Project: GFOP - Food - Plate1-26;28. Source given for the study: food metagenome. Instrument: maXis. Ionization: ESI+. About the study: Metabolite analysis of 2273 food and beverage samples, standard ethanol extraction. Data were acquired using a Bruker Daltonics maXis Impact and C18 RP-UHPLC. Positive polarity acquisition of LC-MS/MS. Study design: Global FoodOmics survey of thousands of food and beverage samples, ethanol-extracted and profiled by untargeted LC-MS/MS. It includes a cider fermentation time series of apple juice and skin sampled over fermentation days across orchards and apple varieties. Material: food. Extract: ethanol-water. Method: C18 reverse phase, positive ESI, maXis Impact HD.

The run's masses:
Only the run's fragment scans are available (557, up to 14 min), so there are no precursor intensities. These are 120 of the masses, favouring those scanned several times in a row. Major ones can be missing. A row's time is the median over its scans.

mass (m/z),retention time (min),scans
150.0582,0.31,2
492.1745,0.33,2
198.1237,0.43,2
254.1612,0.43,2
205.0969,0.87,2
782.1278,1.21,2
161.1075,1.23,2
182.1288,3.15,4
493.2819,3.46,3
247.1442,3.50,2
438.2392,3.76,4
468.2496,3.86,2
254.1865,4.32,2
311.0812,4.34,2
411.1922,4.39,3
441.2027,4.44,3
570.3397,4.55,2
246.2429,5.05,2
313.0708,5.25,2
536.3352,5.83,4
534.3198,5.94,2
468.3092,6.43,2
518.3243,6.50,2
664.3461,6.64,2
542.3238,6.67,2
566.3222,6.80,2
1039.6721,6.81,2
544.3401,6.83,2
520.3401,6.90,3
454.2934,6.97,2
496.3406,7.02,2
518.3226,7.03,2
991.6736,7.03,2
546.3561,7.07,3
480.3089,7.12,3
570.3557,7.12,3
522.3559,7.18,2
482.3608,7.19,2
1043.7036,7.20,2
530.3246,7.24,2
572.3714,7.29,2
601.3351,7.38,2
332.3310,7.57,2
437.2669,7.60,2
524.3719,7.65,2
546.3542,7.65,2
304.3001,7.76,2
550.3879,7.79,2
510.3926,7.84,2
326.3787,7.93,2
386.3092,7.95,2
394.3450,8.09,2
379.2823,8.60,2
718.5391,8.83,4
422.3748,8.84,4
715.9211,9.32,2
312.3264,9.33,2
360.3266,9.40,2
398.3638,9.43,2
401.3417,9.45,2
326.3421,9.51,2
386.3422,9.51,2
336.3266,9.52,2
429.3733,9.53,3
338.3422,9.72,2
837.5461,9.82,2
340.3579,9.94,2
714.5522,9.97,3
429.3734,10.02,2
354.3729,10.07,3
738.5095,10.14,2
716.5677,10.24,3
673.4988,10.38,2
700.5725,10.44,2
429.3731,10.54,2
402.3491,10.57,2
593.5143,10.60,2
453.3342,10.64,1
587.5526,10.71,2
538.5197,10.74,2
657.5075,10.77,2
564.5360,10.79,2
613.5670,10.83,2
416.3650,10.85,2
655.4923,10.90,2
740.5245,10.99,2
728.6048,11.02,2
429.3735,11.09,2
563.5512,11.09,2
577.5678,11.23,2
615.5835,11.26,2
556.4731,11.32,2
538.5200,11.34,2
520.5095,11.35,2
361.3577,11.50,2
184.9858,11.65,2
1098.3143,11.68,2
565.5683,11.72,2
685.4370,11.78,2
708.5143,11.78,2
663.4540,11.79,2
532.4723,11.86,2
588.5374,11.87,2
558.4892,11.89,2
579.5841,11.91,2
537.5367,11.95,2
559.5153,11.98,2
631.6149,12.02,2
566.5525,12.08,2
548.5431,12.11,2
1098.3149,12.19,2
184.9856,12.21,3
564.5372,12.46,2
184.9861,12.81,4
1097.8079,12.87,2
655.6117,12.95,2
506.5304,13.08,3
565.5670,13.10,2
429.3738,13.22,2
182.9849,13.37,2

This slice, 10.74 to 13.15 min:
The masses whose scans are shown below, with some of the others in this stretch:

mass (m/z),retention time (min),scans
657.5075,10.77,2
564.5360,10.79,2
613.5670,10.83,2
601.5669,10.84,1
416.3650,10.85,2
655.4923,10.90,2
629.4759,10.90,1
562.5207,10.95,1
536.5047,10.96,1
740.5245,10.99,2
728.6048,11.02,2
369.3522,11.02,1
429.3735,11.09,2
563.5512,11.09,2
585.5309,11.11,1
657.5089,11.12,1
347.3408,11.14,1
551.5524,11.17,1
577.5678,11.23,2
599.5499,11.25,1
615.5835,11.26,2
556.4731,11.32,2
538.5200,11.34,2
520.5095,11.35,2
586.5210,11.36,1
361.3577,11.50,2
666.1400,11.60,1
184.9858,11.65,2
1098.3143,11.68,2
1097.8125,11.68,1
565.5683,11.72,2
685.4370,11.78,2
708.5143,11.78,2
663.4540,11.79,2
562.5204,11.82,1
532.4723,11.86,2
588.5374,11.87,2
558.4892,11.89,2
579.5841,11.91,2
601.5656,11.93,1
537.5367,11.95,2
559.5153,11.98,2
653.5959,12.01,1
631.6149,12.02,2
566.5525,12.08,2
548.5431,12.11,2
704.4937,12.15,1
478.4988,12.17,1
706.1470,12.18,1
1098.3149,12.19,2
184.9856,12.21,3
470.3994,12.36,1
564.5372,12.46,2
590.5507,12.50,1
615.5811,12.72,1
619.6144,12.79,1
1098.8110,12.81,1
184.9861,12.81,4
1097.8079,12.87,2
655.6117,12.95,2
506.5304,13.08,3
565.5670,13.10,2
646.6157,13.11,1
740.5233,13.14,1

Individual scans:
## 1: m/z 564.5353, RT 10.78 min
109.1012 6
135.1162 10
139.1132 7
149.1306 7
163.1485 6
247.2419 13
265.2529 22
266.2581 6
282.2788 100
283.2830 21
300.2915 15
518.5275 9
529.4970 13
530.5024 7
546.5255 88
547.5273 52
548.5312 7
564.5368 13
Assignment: Likely the lipid Cer 36:2;O2 (C36H69NO3, [M+H]+).
Peaks:
- 109.1012: C8H13+
- 135.1162: C10H15+
- 163.1485: C12H19+
- 247.2419: C18H31+
- 265.2529: C18H33O+
- 282.2788: C18H36NO+
- 518.5275: C35H68NO+ (CH2O2 lost)
- 529.4970: C36H65O2+ (H2O + NH3 lost)
- 546.5255: C36H68NO2+ (H2O lost)
- 564.5368: C36H70NO3+ precursor

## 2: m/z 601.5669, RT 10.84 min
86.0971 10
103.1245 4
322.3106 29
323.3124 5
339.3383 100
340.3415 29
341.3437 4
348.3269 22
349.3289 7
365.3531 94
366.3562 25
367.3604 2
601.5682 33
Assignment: C39H73N2O2+; most likely C39H72N2O2 as [M+H]+. No structure assigned.
Peaks:
- 86.0971: C5H12N+
- 322.3106: C21H40NO+
- 339.3383: C21H43N2O+
- 348.3269: C23H42NO+
- 365.3531: C23H45N2O+
- 601.5682: C39H73N2O2+ precursor
Chance of each structure for C39H72N2O2 [M+H]+:
- CCCCCC=CCC=CCCCCCCCC(=O)NCCCCCNC(=O)CCCCCCCC=CCCCCCC (in silico) 21%
- other 79%

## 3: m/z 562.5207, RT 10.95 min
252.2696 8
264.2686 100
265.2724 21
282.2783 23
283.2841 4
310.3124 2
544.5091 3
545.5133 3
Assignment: Level 3: Cer 18:1;O2/18:2 | C36H67NO3 | [M+H]+.
Peaks:
- 264.2686: C18H34N+
- 282.2783: C18H36NO+

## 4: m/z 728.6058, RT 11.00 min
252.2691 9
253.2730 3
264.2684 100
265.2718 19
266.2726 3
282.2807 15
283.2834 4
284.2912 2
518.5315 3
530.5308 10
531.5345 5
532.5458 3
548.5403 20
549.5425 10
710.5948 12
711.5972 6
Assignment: [M+H]+ of HexCer 18:1;O2/18:0, C42H81NO8 (rule-based lipid annotation).
Peaks:
- 252.2691: C17H34N+
- 264.2684: C18H34N+
- 530.5308: C36H68NO+ (C6H14O7 lost)
- 548.5403: C36H70NO2+ (C6H12O6 lost)
- 710.5948: C42H80NO7+ (H2O lost)

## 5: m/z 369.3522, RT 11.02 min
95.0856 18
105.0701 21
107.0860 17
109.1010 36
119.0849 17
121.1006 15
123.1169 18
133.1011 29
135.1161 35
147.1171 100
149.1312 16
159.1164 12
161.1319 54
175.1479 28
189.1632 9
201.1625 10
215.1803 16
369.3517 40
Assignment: Ion formula C27H45+; adduct and structure open. Class: Steroids and steroid derivatives.
Peaks:
- 95.0856: C7H11+
- 105.0701: C8H9+
- 107.0860: C8H11+
- 109.1010: C8H13+
- 119.0849: C9H11+
- 121.1006: C9H13+
- 123.1169: C9H15+
- 133.1011: C10H13+
- 135.1161: C10H15+
- 147.1171: C11H15+
- 159.1164: C12H15+
- 161.1319: C12H17+
- 175.1479: C13H19+ (C14H26 lost)
- 189.1632: C14H21+ (C13H24 lost)
- 215.1803: C16H23+ (C11H22 lost)
- 369.3517: C27H45+ precursor

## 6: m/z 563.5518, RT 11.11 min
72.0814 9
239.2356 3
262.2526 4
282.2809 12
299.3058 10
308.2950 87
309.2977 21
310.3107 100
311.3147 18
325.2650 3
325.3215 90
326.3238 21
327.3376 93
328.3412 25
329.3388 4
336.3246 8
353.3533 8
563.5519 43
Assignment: C36H71N2O2+; most likely C36H70N2O2 as [M+H]+. No structure assigned.
Peaks:
- 72.0814: C4H10N+
- 299.3058: C18H39N2O+
- 308.2950: C20H38NO+
- 310.3107: C20H40NO+
- 325.3215: C20H41N2O+
- 327.3376: C20H43N2O+
- 336.3246: C22H42NO+
- 353.3533: C22H45N2O+
- 563.5519: C36H71N2O2+ precursor
Chance of each structure for C36H70N2O2 [M+H]+:
- CCCCCCC=CCCCCCCCC(=O)NCCCCNC(=O)CCCCCCCCCCCCCCC (in silico) 14%
- N-[2-(hexadecanoylamino)ethyl]octadec-9-enamide, CCCCCCCCC=CCCCCCCCC(=O)NCCNC(=O)CCCCCCCCCCCCCCC 8%
- CCCCCCCCC=CCCCCCCCC(=O)NCCCCNC(=O)CCCCCCCCCCCCC (in silico) 6%
- other 72%

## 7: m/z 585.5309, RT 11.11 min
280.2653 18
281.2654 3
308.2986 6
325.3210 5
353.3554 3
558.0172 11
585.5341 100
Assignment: Comes out with scan 6, and the two masses fit one molecule, C36H70N2O2, as [M+H]+ there and [M+Na]+ here. The ion is then C36H70N2NaO2+.

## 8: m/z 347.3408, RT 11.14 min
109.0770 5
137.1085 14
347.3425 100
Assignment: Tentative composition C23H43N2+. A better scan would help confirm this.

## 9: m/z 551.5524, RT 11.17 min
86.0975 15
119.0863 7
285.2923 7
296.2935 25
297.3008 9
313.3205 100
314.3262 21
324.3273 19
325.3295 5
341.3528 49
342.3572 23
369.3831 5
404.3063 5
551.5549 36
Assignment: C35H71N2O2+; most likely C35H70N2O2 as [M+H]+. No structure assigned.
Peaks:
- 119.0863: C9H11+
- 296.2935: C19H38NO+
- 313.3205: C19H41N2O+
- 324.3273: C21H42NO+
- 341.3528: C21H45N2O+
- 369.3831: C23H49N2O+ (C12H22O lost)
- 551.5549: C35H71N2O2+ precursor
Chance of each structure for C35H70N2O2 [M+H]+:
- CCCCCCCCCCCCCCCC(=O)NCCCCCNC(=O)CCCCCCCCCCCCC (in silico) 18%
- other 82%

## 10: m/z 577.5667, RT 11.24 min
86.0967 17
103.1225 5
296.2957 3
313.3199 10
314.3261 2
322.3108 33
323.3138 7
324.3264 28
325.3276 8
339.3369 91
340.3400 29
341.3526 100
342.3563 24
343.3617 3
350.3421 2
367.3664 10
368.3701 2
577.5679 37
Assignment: C37H73N2O2+; most likely C37H72N2O2 as [M+H]+. No structure assigned.
Peaks:
- 86.0967: C5H12N+
- 103.1225: C5H15N2+
- 313.3199: C19H41N2O+
- 322.3108: C21H40NO+
- 324.3264: C21H42NO+
- 339.3369: C21H43N2O+
- 341.3526: C21H45N2O+
- 577.5679: C37H73N2O2+ precursor
Chance of each structure for C37H72N2O2 [M+H]+:
- CCCCCCC=CCCCCCCCC(=O)NCCCCCNC(=O)CCCCCCCCCCCCCCC (in silico) 21%
- other 79%

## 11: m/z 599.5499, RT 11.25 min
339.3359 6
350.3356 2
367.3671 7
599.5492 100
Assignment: Elutes with scan 10, and together they fit one molecule, C37H72N2O2, as [M+H]+ there and [M+Na]+ here. So this ion is probably C37H72N2NaO2+.
Peaks:
- 339.3359: C21H43N2O+
- 367.3671: C23H47N2O+
- 599.5492: C37H72N2NaO2+ precursor

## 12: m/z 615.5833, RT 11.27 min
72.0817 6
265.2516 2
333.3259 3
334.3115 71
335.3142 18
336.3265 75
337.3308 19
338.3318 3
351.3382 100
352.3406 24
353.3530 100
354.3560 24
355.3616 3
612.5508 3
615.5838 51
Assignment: C40H75N2O2+; most likely C40H74N2O2 as [M+H]+. No structure assigned. Class: Fatty Acyls.
Peaks:
- 72.0817: C4H10N+
- 334.3115: C22H40NO+
- 336.3265: C22H42NO+
- 351.3382: C22H43N2O+
- 353.3530: C22H45N2O+
- 615.5838: C40H75N2O2+ precursor
Chance of each structure for C40H74N2O2 [M+H]+:
- CCCCCC=CCC=CCCCCCCCC(=O)NCCCCNC(=O)CCCCCCCC=CCCCCCCCC (in silico) 18%
- CCCCCC=CCC=CCCCCCCCC(=O)NCC(C)CNC(=O)CCCCCCCC=CCCCCCCCC (in silico) 5%
- other 77%

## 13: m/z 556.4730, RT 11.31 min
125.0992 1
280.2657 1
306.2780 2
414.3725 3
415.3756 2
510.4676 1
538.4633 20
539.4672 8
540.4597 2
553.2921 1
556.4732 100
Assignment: Ion formula C36H62NO3+; adduct and structure open.
Peaks:
- 306.2780: C20H36NO+
- 414.3725: C28H48NO+ (C8H14O2 lost)
- 510.4676: C35H60NO+ (CH2O2 lost)
- 538.4633: C36H60NO2+ (H2O lost)
- 556.4732: C36H62NO3+ precursor

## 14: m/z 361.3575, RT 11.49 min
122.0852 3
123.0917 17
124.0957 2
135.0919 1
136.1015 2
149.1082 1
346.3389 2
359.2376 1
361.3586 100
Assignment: Small ions: 135.0919 C8H11N2+, 123.0917 C7H11N2+. Formula candidates: C24H45N2+ 0.27. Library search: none.

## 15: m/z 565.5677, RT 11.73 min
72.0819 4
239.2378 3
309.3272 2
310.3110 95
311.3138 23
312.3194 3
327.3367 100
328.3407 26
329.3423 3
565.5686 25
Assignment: Tentatively N-[4-(hexadecanoylamino)butyl]hexadecanamide, CCCCCCCCCCCCCCCC(=O)NCCCCNC(=O)CCCCCCCCCCCCCCC or a related isomer (C36H72N2O2, [M+H]+). Class: Fatty Acyls.
Peaks:
- 310.3110: C20H40NO+
- 327.3367: C20H43N2O+
- 565.5686: C36H73N2O2+ precursor

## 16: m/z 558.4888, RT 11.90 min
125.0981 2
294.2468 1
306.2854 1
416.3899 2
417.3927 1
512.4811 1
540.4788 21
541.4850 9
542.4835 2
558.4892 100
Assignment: Ion formula C36H64NO3+; adduct and structure open.
Peaks:
- 416.3899: C28H50NO+ (C8H14O2 lost)
- 540.4788: C36H62NO2+ (H2O lost)
- 558.4892: C36H64NO3+ precursor

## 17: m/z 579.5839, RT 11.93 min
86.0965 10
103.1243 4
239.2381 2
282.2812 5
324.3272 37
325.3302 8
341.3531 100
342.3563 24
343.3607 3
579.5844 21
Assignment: C37H75N2O2+; most likely C37H74N2O2 as [M+H]+. No structure assigned. Class: Fatty Acyls.
Peaks:
- 86.0965: C5H12N+
- 324.3272: C21H42NO+
- 341.3531: C21H45N2O+
- 579.5844: C37H75N2O2+ precursor
Chance of each structure for C37H74N2O2 [M+H]+:
- CCCCCCCCCCCCCCCC(=O)NCCCCCNC(=O)CCCCCCCCCCCCCCC (in silico) 19%
- other 81%

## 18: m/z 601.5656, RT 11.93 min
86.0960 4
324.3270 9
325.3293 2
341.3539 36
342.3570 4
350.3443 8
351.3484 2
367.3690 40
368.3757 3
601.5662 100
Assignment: Elutes with scan 17, and together they fit one molecule, C37H74N2O2, as [M+H]+ there and [M+Na]+ here. So this ion is probably C37H74N2NaO2+.
Peaks:
- 86.0960: C5H12N+
- 324.3270: C21H42NO+
- 341.3539: C21H45N2O+
- 367.3690: C23H47N2O+
- 601.5662: C37H74N2NaO2+ precursor

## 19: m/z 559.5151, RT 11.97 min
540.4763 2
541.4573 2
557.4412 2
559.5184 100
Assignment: Ion formula C34H68N2NaO2+; adduct and structure open. Another ion of the same compound would help confirm this.

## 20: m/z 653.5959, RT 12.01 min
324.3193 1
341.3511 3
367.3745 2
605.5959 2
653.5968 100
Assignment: Ion formula C41H78N2NaO2+; adduct and structure open. Another ion of the same compound would help confirm this.

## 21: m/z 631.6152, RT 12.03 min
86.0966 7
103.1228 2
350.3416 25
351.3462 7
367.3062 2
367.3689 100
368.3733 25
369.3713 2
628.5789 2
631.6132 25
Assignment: Tentatively N-[5-[[(Z)-octadec-9-enoyl]amino]pentyl]octadec-9-enamide, CCCCCCCCC=CCCCCCCCC(=O)NCCCCCNC(=O)CCCCCCCC=CCCCCCCCC or a related isomer (C41H78N2O2, [M+H]+).
Peaks:
- 86.0966: C5H12N+
- 350.3416: C23H44NO+
- 367.3689: C23H47N2O+
- 631.6132: C41H79N2O2+ precursor

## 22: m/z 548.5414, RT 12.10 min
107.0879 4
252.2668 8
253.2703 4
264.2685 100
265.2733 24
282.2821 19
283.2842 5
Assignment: Fragments are those of a ceramide. Mass fits Cer 18:1;O2/18:0, C36H71NO3, as [M+H-H2O]+. Double-bond positions are not determined.
Peaks:
- 264.2685: C18H34N+

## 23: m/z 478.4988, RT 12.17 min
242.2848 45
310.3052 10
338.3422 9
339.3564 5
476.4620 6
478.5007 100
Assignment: Ion formula C32H64NO+; adduct and structure open.
Peaks:
- 242.2848: C16H36N+
- 338.3422: C22H44NO+ (C10H20 lost)
- 478.5007: C32H64NO+ precursor
Chance of each structure for C32H63NO [M+H]+:
- N-tetradecyloctadec-9-enamide, CCCCCCCCC=CCCCCCCCC(=O)NCCCCCCCCCCCCCC 40%
- N-[(Z)-hexadec-9-enyl]hexadecanamide, CCCCCCC=CCCCCCCCCNC(=O)CCCCCCCCCCCCCCC 11%
- N-[(Z)-octadec-9-enyl]tetradecanamide, CCCCCCCCC=CCCCCCCCCNC(=O)CCCCCCCCCCCCC 6%
- N-octadec-14-enyltetradecanamide, CCCC=CCCCCCCCCCCCCCNC(=O)CCCCCCCCCCCCC 4%
- other 39%

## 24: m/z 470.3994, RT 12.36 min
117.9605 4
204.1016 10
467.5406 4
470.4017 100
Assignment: Tentative composition C31H52NO2+.
Peaks:
- 204.1016: C12H14NO2+
- 470.4017: C31H52NO2+ precursor

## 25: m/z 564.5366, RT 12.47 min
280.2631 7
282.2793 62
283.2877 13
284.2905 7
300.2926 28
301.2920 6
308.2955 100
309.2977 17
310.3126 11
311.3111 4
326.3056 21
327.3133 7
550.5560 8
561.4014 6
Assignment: C36H70NO3+; most likely C36H69NO3 as [M+H]+. No structure assigned. Class: Fatty Acyls.
Peaks:
- 280.2631: C18H34NO+
- 282.2793: C18H36NO+
- 308.2955: C20H38NO+
- 326.3056: C20H40NO2+
Chance of each structure for C36H69NO3 [M+H]+:
- N-hexadecanoyl-N-(2-hydroxyethyl)octadec-9-enamide, CCCCCCCCC=CCCCCCCCC(=O)N(CCO)C(=O)CCCCCCCCCCCCCCC 19%
- CCCCCCCCC=CCCCCCCCC(=O)NCCOC(=O)CCCCCCCCCCCCCCC (in silico) 10%
- CCCCCCCCC=CCCCCCCCC(=O)OCCNC(=O)CCCCCCCCCCCCCCC (in silico) 7%
- other 64%

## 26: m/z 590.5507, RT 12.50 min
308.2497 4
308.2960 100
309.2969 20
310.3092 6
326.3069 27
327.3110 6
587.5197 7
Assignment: Tentatively 2-[(9Z)-octadecenoylamino]ethyl (9Z)-octadecenoate, CCCCCCCCC=CCCCCCCCC(=O)NCCOC(=O)CCCCCCCC=CCCCCCCCC or a related isomer (C38H71NO3, [M+H]+). Class: Fatty Acyls.
Peaks:
- 308.2960: C20H38NO+
- 310.3092: C20H40NO+

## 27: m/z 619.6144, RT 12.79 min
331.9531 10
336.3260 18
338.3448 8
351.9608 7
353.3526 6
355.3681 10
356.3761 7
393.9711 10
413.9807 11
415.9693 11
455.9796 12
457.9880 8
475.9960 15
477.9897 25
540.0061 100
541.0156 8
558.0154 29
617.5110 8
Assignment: Likely inorganic or metal-containing ion.

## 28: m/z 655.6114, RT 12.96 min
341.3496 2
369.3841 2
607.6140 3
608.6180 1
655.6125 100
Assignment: C41H80N2NaO2+; most likely C41H80N2O2 as [M+Na]+. No structure assigned. Another ion of the same compound would help confirm this.
Peaks:
- 369.3841: C23H49N2O+
- 607.6140: C39H79N2O2+ (C2HNa lost)
- 655.6125: C41H80N2NaO2+ precursor

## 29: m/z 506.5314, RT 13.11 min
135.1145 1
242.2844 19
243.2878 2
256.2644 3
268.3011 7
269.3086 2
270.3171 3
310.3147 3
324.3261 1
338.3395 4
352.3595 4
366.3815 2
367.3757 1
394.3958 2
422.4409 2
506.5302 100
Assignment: Tentative composition C34H68NO+. A better scan would help confirm this.

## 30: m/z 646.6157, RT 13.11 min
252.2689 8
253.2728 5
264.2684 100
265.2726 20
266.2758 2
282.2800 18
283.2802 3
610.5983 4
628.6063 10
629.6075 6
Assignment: [M+H]+ of Cer 18:1;O2/24:2, C42H79NO3 (rule-based lipid annotation). Double-bond positions are not determined.
Peaks:
- 252.2689: C17H34N+
- 264.2684: C18H34N+
- 282.2800: C18H36NO+

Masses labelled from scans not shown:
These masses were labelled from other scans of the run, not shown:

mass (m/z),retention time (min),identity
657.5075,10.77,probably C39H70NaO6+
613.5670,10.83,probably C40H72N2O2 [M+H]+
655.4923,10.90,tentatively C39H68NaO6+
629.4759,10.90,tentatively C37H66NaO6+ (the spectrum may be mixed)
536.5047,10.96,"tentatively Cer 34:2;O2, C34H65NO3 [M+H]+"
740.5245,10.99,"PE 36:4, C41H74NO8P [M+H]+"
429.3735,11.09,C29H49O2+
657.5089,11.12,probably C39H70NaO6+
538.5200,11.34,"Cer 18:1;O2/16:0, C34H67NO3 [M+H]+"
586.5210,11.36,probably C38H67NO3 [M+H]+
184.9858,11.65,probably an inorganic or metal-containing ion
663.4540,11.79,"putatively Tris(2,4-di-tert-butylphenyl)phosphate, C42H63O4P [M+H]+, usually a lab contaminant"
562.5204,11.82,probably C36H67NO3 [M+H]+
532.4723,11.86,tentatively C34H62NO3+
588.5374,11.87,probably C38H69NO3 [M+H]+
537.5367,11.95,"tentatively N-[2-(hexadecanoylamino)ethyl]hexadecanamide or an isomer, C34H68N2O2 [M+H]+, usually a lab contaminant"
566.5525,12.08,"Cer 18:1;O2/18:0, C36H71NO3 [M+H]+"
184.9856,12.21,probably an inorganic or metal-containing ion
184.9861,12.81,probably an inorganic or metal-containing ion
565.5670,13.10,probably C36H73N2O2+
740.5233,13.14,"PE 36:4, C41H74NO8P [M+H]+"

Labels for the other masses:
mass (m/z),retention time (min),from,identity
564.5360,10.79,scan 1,"likely Cer 36:2;O2, C36H69NO3 [M+H]+"
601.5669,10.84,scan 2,probably C39H72N2O2 [M+H]+
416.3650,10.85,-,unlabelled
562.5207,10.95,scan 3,"Cer 18:1;O2/18:2, C36H67NO3 [M+H]+"
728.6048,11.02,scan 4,"HexCer 18:1;O2/18:0, C42H81NO8 [M+H]+"
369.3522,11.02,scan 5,C27H45+
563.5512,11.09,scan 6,probably C36H70N2O2 [M+H]+
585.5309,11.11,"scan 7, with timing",probably [M+Na]+ of the molecule that gives 563.5512 (C36H70N2O2)
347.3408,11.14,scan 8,tentatively C23H43N2+
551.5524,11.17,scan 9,probably C35H70N2O2 [M+H]+
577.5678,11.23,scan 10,probably C37H72N2O2 [M+H]+
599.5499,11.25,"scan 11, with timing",probably [M+Na]+ of the molecule that gives 577.5678 (C37H72N2O2)
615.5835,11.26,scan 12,probably C40H74N2O2 [M+H]+
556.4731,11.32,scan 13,C36H62NO3+
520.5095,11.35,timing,probably [M+H-H2O]+ of the molecule that gives 538.5200 (Cer 18:1;O2/16:0)
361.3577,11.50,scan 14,unlabelled
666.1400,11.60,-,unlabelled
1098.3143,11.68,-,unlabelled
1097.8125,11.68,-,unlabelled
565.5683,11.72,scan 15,"tentatively N-[4-(hexadecanoylamino)butyl]hexadecanamide or an isomer, C36H72N2O2 [M+H]+, usually a lab contaminant"
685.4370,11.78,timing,"probably [M+Na]+ of the molecule that gives 663.4540 (putatively Tris(2,4-di-tert-butylphenyl)phosphate), usually a lab contaminant"
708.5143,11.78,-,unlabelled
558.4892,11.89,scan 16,C36H64NO3+
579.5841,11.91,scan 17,probably C37H74N2O2 [M+H]+
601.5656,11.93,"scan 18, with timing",probably [M+Na]+ of the molecule that gives 579.5841 (C37H74N2O2)
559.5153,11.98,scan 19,probably C34H68N2NaO2+
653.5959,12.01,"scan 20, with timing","probably [M+Na]+ of the molecule that gives 631.6149 (C41H78N2O2), usually a lab contaminant"
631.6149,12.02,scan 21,"tentatively N-[5-[[(Z)-octadec-9-enoyl]amino]pentyl]octadec-9-enamide or an isomer, C41H78N2O2 [M+H]+, usually a lab contaminant"
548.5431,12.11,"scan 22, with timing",probably [M+H-H2O]+ of the molecule that gives 566.5525 (Cer 18:1;O2/18:0)
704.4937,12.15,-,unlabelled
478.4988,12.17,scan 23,C32H64NO+
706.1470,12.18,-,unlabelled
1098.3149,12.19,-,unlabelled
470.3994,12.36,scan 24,tentatively C31H52NO2+
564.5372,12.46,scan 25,probably C36H69NO3 [M+H]+
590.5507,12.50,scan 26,"tentatively 2-[(9Z)-octadecenoylamino]ethyl (9Z)-octadecenoate or an isomer, C38H71NO3 [M+H]+"
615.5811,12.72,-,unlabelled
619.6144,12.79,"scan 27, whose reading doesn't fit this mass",unlabelled
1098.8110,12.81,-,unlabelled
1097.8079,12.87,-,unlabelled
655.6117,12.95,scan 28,probably C41H80N2O2 [M+Na]+
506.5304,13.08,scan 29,tentatively C34H68NO+
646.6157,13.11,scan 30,"Cer 18:1;O2/24:2, C42H79NO3 [M+H]+"

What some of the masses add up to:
- At 11.09 min, 2 masses probably come from one molecule, C36H70N2O2: 563.5512 [M+H]+ and 585.5309 [M+Na]+.
- At 11.23 min, 2 masses probably come from one molecule, C37H72N2O2: 577.5678 [M+H]+ and 599.5499 [M+Na]+.
- At 11.34 min, 2 masses probably come from one molecule, Cer 18:1;O2/16:0 (C34H67NO3): 538.5200 [M+H]+ and 520.5095 [M+H-H2O]+.
- At 11.79 min, 2 masses probably come from one molecule, putatively Tris(2,4-di-tert-butylphenyl)phosphate (C42H63O4P), usually a lab contaminant: 663.4540 [M+H]+ and 685.4370 [M+Na]+.
- At 11.91 min, 2 masses probably come from one molecule, C37H74N2O2: 579.5841 [M+H]+ and 601.5656 [M+Na]+.
- At 12.02 min, 2 masses probably come from one molecule, tentatively N-[5-[[(Z)-octadec-9-enoyl]amino]pentyl]octadec-9-enamide or an isomer (C41H78N2O2), usually a lab contaminant: 631.6149 [M+H]+ and 653.5959 [M+Na]+.
- At 12.08 min, 2 masses probably come from one molecule, Cer 18:1;O2/18:0 (C36H71NO3): 566.5525 [M+H]+ and 548.5431 [M+H-H2O]+.